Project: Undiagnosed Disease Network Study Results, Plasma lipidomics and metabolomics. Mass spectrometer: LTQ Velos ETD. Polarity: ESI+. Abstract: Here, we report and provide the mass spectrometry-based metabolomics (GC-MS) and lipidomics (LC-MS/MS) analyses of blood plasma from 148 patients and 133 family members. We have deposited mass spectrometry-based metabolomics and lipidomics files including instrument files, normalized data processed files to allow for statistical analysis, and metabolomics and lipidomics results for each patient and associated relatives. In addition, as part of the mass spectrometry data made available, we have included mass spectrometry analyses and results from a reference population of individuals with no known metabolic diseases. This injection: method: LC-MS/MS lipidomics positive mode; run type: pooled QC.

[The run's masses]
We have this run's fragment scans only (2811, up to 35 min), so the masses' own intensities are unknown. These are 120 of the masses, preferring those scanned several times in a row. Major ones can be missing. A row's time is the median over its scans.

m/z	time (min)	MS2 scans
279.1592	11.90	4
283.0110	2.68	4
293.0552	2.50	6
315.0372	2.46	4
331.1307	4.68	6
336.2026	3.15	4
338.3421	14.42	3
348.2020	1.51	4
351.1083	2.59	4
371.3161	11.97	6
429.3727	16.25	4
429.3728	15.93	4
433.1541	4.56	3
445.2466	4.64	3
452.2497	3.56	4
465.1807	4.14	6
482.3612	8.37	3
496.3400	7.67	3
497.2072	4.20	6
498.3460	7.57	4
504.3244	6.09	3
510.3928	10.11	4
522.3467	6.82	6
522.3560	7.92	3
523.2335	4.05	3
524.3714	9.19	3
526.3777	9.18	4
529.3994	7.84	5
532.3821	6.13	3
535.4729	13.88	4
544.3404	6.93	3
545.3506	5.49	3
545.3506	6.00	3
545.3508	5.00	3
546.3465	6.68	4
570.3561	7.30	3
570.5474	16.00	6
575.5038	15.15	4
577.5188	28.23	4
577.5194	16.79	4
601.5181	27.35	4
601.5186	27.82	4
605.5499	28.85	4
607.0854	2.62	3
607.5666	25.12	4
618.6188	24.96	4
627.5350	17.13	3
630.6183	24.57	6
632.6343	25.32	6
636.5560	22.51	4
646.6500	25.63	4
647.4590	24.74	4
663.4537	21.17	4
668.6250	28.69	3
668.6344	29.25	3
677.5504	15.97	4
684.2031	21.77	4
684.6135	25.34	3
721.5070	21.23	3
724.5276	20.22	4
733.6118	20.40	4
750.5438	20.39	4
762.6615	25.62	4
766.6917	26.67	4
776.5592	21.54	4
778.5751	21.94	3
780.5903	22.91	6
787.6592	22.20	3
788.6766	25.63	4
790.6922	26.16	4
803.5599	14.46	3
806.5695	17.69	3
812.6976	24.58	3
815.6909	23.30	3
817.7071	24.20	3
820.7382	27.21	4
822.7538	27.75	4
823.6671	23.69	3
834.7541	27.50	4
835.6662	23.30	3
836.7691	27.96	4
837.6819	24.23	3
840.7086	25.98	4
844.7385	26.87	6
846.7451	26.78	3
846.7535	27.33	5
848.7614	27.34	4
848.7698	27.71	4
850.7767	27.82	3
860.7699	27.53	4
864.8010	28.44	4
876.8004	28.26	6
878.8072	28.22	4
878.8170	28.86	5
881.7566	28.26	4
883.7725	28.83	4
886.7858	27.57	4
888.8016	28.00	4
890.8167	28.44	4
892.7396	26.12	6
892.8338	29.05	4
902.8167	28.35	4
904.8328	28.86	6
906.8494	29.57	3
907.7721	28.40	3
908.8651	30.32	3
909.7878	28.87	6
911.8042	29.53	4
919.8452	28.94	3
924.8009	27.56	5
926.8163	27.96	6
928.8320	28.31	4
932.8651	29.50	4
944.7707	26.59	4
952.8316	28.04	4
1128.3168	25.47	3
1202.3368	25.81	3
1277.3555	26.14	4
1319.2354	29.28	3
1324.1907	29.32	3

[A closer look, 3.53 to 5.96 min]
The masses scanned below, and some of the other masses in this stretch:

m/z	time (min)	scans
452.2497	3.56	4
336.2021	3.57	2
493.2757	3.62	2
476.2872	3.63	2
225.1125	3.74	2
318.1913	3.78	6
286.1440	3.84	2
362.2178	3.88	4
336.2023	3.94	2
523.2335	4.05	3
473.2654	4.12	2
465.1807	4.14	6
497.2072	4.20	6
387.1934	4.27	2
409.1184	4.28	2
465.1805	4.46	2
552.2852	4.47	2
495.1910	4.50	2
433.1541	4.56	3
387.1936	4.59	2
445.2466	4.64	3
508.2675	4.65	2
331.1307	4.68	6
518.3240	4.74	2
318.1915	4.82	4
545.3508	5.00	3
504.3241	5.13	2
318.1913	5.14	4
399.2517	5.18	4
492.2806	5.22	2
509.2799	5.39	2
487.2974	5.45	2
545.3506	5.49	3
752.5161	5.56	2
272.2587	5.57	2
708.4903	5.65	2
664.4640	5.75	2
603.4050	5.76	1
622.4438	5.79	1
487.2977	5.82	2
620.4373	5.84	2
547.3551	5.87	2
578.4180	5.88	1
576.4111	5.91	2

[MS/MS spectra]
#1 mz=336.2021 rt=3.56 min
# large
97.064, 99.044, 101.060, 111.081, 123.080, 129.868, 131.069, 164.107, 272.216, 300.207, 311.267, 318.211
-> Ion formula C15H30NO7+; adduct and structure open. Another ion of the same compound would help confirm this. Estimated probability 0.92.
Assigned peaks: 97.064 = C6H9O+ | 99.044 = C5H7O2+ | 101.060 = C5H9O2+ | 111.081 = C7H11O+ | 123.080 = C8H11O+ | 164.107 = C10H14NO+

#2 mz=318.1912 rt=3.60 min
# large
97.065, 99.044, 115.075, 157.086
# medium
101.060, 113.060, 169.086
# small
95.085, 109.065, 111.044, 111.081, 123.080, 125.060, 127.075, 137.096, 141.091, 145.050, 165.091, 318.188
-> Ion C15H28NO6+, likely [M+NH4]+ of C15H24O6; structure open. Estimated probability 0.93.
Assigned peaks: 95.085 = C7H11+ | 97.065 = C6H9O+ | 99.044 = C5H7O2+ | 101.060 = C5H9O2+ | 109.065 = C7H9O+ | 111.044 = C6H7O2+ | 111.081 = C7H11O+ | 113.060 = C6H9O2+ | 115.075 = C6H11O2+ | 123.080 = C8H11O+ | 125.060 = C7H9O2+ | 127.075 = C7H11O2+ | 137.096 = C9H13O+ | 141.091 = C8H13O2+ | 145.050 = C6H9O4+ | 157.086 = C8H13O3+ | 165.091 = C10H13O2+ | 169.086 = C9H13O3+ | 318.188 = C15H28NO6+ precursor

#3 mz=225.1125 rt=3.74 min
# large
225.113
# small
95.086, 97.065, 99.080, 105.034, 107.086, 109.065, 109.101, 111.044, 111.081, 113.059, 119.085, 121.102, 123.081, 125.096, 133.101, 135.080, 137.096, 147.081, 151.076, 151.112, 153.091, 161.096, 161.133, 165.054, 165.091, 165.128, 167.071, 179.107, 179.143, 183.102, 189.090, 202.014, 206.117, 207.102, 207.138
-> Ion C12H17O4+, likely [M+H]+ of C12H16O4; structure open. Estimated probability 0.96.
Assigned peaks: 95.086 = C7H11+ | 97.065 = C6H9O+ | 99.080 = C6H11O+ | 105.034 = C7H5O+ | 107.086 = C8H11+ | 109.065 = C7H9O+ | 109.101 = C8H13+ | 111.044 = C6H7O2+ | 111.081 = C7H11O+ | 113.059 = C6H9O2+ | 119.085 = C9H11+ | 121.102 = C9H13+ | 123.081 = C8H11O+ | 125.096 = C8H13O+ | 133.101 = C10H13+ | 135.080 = C9H11O+ | 137.096 = C9H13O+ | 147.081 = C10H11O+ | 151.076 = C9H11O2+ | 151.112 = C10H15O+ | 153.091 = C9H13O2+ | 161.096 = C11H13O+ | 165.054 = C9H9O3+ | 165.091 = C10H13O2+ | 167.071 = C9H11O3+ | 179.107 = C11H15O2+ | 183.102 = C10H15O3+ | 207.102 = C12H15O3+ | 225.113 = C12H17O4+ precursor

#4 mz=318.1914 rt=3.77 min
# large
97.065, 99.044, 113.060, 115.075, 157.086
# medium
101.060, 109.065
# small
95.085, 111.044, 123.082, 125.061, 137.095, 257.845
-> Ion C15H28NO6+, likely [M+NH4]+ of C15H24O6; structure open. Estimated probability 0.92.
Assigned peaks: 95.085 = C7H11+ | 97.065 = C6H9O+ | 99.044 = C5H7O2+ | 101.060 = C5H9O2+ | 109.065 = C7H9O+ | 111.044 = C6H7O2+ | 113.060 = C6H9O2+ | 115.075 = C6H11O2+ | 125.061 = C7H9O2+ | 157.086 = C8H13O3+

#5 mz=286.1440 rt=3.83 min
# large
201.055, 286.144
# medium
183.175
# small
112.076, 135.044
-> Ion formula C17H20NO3+; adduct and structure open. Estimated probability 1.00.
Assigned peaks: 112.076 = C6H10NO+ | 135.044 = C8H7O2+ | 201.055 = C12H9O3+ | 286.144 = C17H20NO3+ precursor

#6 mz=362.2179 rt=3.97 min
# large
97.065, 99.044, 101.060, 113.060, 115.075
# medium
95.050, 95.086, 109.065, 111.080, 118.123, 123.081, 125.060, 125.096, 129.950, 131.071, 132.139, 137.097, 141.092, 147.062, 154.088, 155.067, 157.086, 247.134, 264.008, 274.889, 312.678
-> Ion formula C17H32NO7+; adduct and structure open. Estimated probability 0.97.
Assigned peaks: 95.050 = C6H7O+ | 95.086 = C7H11+ | 97.065 = C6H9O+ | 99.044 = C5H7O2+ | 101.060 = C5H9O2+ | 109.065 = C7H9O+ | 111.080 = C7H11O+ | 113.060 = C6H9O2+ | 115.075 = C6H11O2+ | 123.081 = C8H11O+ | 125.060 = C7H9O2+ | 125.096 = C8H13O+ | 131.071 = C6H11O3+ | 137.097 = C9H13O+ | 141.092 = C8H13O2+ | 157.086 = C8H13O3+ | 247.134 = C15H19O3+

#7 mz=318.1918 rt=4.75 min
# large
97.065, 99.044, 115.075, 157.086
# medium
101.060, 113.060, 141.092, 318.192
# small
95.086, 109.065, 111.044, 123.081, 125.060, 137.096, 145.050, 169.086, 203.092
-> Ion C15H28NO6+, likely [M+NH4]+ of C15H24O6; structure open. Estimated probability 0.93.
Assigned peaks: 95.086 = C7H11+ | 97.065 = C6H9O+ | 99.044 = C5H7O2+ | 101.060 = C5H9O2+ | 109.065 = C7H9O+ | 111.044 = C6H7O2+ | 113.060 = C6H9O2+ | 115.075 = C6H11O2+ | 123.081 = C8H11O+ | 125.060 = C7H9O2+ | 137.096 = C9H13O+ | 141.092 = C8H13O2+ | 145.050 = C6H9O4+ | 157.086 = C8H13O3+ | 169.086 = C9H13O3+ | 203.092 = C9H15O5+ | 318.192 = C15H28NO6+ precursor

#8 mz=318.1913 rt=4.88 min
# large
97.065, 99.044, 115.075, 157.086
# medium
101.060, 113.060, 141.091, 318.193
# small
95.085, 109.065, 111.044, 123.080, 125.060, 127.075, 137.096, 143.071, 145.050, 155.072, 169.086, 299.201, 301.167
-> Ion formula C15H28NO6+; adduct and structure open. Estimated probability 0.99.
Assigned peaks: 95.085 = C7H11+ | 97.065 = C6H9O+ | 99.044 = C5H7O2+ | 101.060 = C5H9O2+ | 109.065 = C7H9O+ | 111.044 = C6H7O2+ | 113.060 = C6H9O2+ | 115.075 = C6H11O2+ | 123.080 = C8H11O+ | 125.060 = C7H9O2+ | 127.075 = C7H11O2+ | 137.096 = C9H13O+ | 141.091 = C8H13O2+ | 143.071 = C7H11O3+ | 145.050 = C6H9O4+ | 157.086 = C8H13O3+ | 169.086 = C9H13O3+ | 318.193 = C15H28NO6+ precursor

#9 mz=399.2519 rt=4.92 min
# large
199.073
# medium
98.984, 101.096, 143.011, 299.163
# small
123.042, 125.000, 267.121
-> Formula C18H39O7P, ion [M+H]+. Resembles Tri(butoxyethyl)phosphate (C(CC)COCCOP(=O)(OCCOCCCC)OCCOCCCC) but not peak for peak; possibly an isomer.
Assigned peaks: 125.000 = C2H6O4P+ | 143.011 = C2H8O5P+ | 199.073 = C6H16O5P+ | 299.163 = C12H28O6P+

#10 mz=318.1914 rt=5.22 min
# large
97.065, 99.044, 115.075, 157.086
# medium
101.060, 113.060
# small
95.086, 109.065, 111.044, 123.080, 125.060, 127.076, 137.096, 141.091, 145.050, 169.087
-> Ion C15H28NO6+, likely [M+NH4]+ of C15H24O6; structure open. Estimated probability 0.93.
Assigned peaks: 95.086 = C7H11+ | 97.065 = C6H9O+ | 99.044 = C5H7O2+ | 101.060 = C5H9O2+ | 109.065 = C7H9O+ | 111.044 = C6H7O2+ | 113.060 = C6H9O2+ | 115.075 = C6H11O2+ | 123.080 = C8H11O+ | 125.060 = C7H9O2+ | 127.076 = C7H11O2+ | 137.096 = C9H13O+ | 141.091 = C8H13O2+ | 145.050 = C6H9O4+ | 157.086 = C8H13O3+ | 169.087 = C9H13O3+

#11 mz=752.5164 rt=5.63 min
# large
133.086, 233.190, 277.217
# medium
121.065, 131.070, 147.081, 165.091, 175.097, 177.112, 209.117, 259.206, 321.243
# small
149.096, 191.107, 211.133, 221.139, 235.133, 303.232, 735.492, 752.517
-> Ion C38H74NO13+, likely [M+NH4]+ of C38H70O13; structure open. Estimated probability 0.98.
Candidates for C38H70O13 [M+NH4]+, with the chance of each: CC(C)(C)CC(C)(C)c1ccc(OCCOCCOCCOCCOCCOCCOCCOCCOCCOCCOCCOCCO)cc1 48% | CCCCCCCCc1ccc(OCCOCCOCCOCCOCCOCCOCCOCCOCCOCCOCCOCCO)cc1 12% | none of these 40%
Assigned peaks: 121.065 = C8H9O+ | 131.070 = C6H11O3+ | 133.086 = C6H13O3+ | 147.081 = C10H11O+ | 149.096 = C10H13O+ | 165.091 = C10H13O2+ | 175.097 = C8H15O4+ | 177.112 = C8H17O4+ | 191.107 = C12H15O2+ | 209.117 = C12H17O3+ | 211.133 = C12H19O3+ | 221.139 = C10H21O5+ | 233.190 = C16H25O+ | 235.133 = C14H19O3+ | 259.206 = C18H27O+ | 277.217 = C18H29O2+ | 303.232 = C20H31O2+ | 321.243 = C20H33O3+ | 735.492 = C38H71O13+ | 752.517 = C38H74NO13+ precursor

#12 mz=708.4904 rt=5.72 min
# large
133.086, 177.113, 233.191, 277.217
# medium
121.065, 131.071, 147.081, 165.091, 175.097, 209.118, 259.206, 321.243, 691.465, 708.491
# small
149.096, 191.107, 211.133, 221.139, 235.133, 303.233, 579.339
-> Ion C36H70NO12+, likely [M+NH4]+ of C36H66O12; structure open. Estimated probability 0.90.
Candidates for C36H66O12 [M+NH4]+, with the chance of each: Octoxynol-11, CC(C)(C)CC(C)(C)c1ccc(OCCOCCOCCOCCOCCOCCOCCOCCOCCOCCOCCO)cc1 44% | CCCCCCCCc1ccc(OCCOCCOCCOCCOCCOCCOCCOCCOCCOCCOCCO)cc1 20% | none of these 36%
Assigned peaks: 121.065 = C8H9O+ | 131.071 = C6H11O3+ | 133.086 = C6H13O3+ | 147.081 = C10H11O+ | 149.096 = C10H13O+ | 165.091 = C10H13O2+ | 175.097 = C8H15O4+ | 177.113 = C8H17O4+ | 191.107 = C12H15O2+ | 209.118 = C12H17O3+ | 211.133 = C12H19O3+ | 221.139 = C10H21O5+ | 233.191 = C16H25O+ | 235.133 = C14H19O3+ | 259.206 = C18H27O+ | 277.217 = C18H29O2+ | 303.233 = C20H31O2+ | 321.243 = C20H33O3+ | 579.339 = C28H51O12+ | 691.465 = C36H67O12+ | 708.491 = C36H70NO12+ precursor

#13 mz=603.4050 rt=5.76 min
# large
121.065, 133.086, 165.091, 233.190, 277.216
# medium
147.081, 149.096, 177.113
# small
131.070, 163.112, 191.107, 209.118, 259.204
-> Candidate ion formulas, none certain: C39H55O5+ 0.73. Top candidate: [M+H]+ of C39H54O5. Under C39H55O5+: fragments: 277.216 C18H29O2+, 233.190 C16H25O+, 209.118 C12H17O3+, 191.107 C12H15O2+, 165.091 C10H13O2+, 163.112 C11H15O+, 149.096 C10H13O+, 147.081 C10H11O+, 131.070 C6H11O3+, 121.065 C8H9O+. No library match.

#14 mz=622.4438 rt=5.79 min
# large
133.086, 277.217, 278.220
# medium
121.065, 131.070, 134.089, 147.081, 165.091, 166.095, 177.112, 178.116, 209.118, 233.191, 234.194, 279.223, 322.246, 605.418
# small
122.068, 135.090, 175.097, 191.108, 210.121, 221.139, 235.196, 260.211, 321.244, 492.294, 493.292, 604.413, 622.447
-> Ion C32H62NO10+, likely [M+NH4]+ of C32H58O10; structure open. What was isolated is the M+2 isotope of that ion. Estimated probability 0.80.

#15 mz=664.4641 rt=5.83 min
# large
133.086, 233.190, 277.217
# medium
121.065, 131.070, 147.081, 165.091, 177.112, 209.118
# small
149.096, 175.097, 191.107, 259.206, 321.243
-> Ion C34H66NO11+, likely [M+NH4]+ of C34H62O11; structure open. Estimated probability 0.97.
Candidates for C34H62O11 [M+NH4]+, with the chance of each: Oxtoxynol-10, CC(C)(C)CC(C)(C)c1ccc(OCCOCCOCCOCCOCCOCCOCCOCCOCCOCCO)cc1 47% | CCCCCCCCc1ccc(OCCOCCOCCOCCOCCOCCOCCOCCOCCOCCO)cc1 9% | CCCCCC(C)(C)c1ccc(OCCOCCOCCOCCOCCOCCOCCOCCOCCOCCO)cc1 3% | none of these 41%
Assigned peaks: 121.065 = C8H9O+ | 131.070 = C6H11O3+ | 133.086 = C6H13O3+ | 147.081 = C10H11O+ | 149.096 = C10H13O+ | 165.091 = C10H13O2+ | 175.097 = C8H15O4+ | 177.112 = C8H17O4+ | 191.107 = C12H15O2+ | 209.118 = C12H17O3+ | 233.190 = C16H25O+ | 259.206 = C18H27O+ | 277.217 = C18H29O2+ | 321.243 = C20H33O3+

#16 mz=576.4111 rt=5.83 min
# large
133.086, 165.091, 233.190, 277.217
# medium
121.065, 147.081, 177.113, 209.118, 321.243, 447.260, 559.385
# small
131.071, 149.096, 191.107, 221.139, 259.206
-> [M+NH4]+ of C30H54O9; best candidate, uncertain: Anapoe-X-114, CC(C)(C)CC(C)(C)c1ccc(OCCOCCOCCOCCOCCOCCOCCOCCO)cc1. Estimated probability 0.61. Class: Benzene and substituted derivatives.
Candidates for C30H54O9 [M+NH4]+, with the chance of each: Anapoe-X-114, CC(C)(C)CC(C)(C)c1ccc(OCCOCCOCCOCCOCCOCCOCCOCCO)cc1 61% | none of these 39%
Assigned peaks: 121.065 = C8H9O+ | 131.071 = C6H11O3+ | 133.086 = C6H13O3+ | 147.081 = C10H11O+ | 149.096 = C10H13O+ | 165.091 = C10H13O2+ | 177.113 = C8H17O4+ | 191.107 = C12H15O2+ | 209.118 = C12H17O3+ | 221.139 = C10H21O5+ | 233.190 = C16H25O+ | 259.206 = C18H27O+ | 277.217 = C18H29O2+ | 447.260 = C22H39O9+ | 559.385 = C30H55O9+

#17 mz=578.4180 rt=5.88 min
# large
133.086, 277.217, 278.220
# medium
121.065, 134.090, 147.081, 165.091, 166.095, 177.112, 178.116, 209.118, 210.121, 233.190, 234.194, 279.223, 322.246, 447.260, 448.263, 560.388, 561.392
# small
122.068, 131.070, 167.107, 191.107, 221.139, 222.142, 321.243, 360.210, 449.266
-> Ion C30H58NO9+, likely [M+NH4]+ of C30H54O9; structure open. What was isolated is the M+2 isotope of that ion. Estimated probability 0.77.

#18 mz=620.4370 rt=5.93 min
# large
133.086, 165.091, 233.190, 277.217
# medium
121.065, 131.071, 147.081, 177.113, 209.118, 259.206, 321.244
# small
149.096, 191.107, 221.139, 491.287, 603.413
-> Ion C32H62NO10+, likely [M+NH4]+ of C32H58O10; structure open. Estimated probability 1.00.
Candidates for C32H58O10 [M+NH4]+, with the chance of each: Igepal CA, CC(C)(C)CC(C)(C)c1ccc(OCCOCCOCCOCCOCCOCCOCCOCCOCCO)cc1 44% | CCCCCCCCc1ccc(OCCOCCOCCOCCOCCOCCOCCOCCOCCO)cc1 14% | none of these 42%
Assigned peaks: 121.065 = C8H9O+ | 131.071 = C6H11O3+ | 133.086 = C6H13O3+ | 147.081 = C10H11O+ | 149.096 = C10H13O+ | 165.091 = C10H13O2+ | 177.113 = C8H17O4+ | 191.107 = C12H15O2+ | 209.118 = C12H17O3+ | 221.139 = C10H21O5+ | 233.190 = C16H25O+ | 259.206 = C18H27O+ | 277.217 = C18H29O2+ | 321.244 = C20H33O3+ | 491.287 = C24H43O10+ | 603.413 = C32H59O10+

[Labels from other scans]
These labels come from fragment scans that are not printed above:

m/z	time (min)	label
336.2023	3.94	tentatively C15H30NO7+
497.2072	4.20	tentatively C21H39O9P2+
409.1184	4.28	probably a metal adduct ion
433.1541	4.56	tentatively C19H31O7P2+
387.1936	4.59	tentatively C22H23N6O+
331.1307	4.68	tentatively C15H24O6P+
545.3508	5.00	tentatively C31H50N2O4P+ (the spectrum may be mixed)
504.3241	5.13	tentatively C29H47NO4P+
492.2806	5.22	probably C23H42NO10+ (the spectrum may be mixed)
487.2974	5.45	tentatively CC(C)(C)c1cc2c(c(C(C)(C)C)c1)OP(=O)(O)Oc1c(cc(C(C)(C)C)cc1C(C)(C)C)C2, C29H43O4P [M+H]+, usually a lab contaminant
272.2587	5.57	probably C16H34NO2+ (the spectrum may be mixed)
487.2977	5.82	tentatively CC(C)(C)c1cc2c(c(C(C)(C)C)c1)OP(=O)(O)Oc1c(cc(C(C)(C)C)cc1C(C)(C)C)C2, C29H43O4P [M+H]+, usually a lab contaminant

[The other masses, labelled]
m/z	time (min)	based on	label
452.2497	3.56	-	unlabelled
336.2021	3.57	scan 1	probably C15H30NO7+
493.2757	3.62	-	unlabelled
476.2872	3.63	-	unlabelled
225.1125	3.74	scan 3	probably C12H16O4 [M+H]+
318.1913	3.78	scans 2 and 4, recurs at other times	probably C15H24O6 [M+NH4]+ (perhaps background, or a peak's tail)
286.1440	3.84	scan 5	C17H20NO3+
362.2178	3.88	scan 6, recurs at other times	C17H32NO7+ (perhaps background, or a peak's tail)
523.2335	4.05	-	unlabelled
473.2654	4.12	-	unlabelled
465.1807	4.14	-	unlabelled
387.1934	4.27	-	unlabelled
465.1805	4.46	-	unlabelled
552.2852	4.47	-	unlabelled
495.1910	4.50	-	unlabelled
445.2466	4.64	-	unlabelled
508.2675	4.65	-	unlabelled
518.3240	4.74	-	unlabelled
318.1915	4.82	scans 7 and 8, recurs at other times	probably C15H24O6 [M+NH4]+ (perhaps background, or a peak's tail)
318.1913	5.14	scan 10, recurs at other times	probably C15H24O6 [M+NH4]+ (perhaps background, or a peak's tail)
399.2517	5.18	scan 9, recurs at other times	tentatively Tri(butoxyethyl)phosphate or an isomer, C18H39O7P [M+H]+, usually a lab contaminant (perhaps background, or a peak's tail)
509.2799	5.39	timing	probably [M+Na]+ of the molecule that gives 487.2974 (C29H43O4P), usually a lab contaminant
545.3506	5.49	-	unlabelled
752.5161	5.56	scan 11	probably C38H70O13 [M+NH4]+, in a PEG-type series, so probably a contaminant
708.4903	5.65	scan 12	probably C36H66O12 [M+NH4]+, in a PEG-type series, so probably a contaminant
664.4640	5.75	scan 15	probably C34H62O11 [M+NH4]+, in a PEG-type series, so probably a contaminant
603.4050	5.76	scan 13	unlabelled
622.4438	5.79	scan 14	perhaps an isotope peak of C32H62NO10+
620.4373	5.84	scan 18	probably C32H58O10 [M+NH4]+, in a PEG-type series, so probably a contaminant
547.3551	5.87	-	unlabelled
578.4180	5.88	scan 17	perhaps an isotope peak of C30H58NO9+
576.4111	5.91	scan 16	tentatively Anapoe-X-114, C30H54O9 [M+NH4]+, usually a lab contaminant

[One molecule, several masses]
- At 5.45 min, 2 masses probably come from one molecule, tentatively CC(C)(C)c1cc2c(c(C(C)(C)C)c1)OP(=O)(O)Oc1c(cc(C(C)(C)C)cc1C(C)(C)C)C2 (C29H43O4P), usually a lab contaminant: 487.2974 [M+H]+ and 509.2799 [M+Na]+.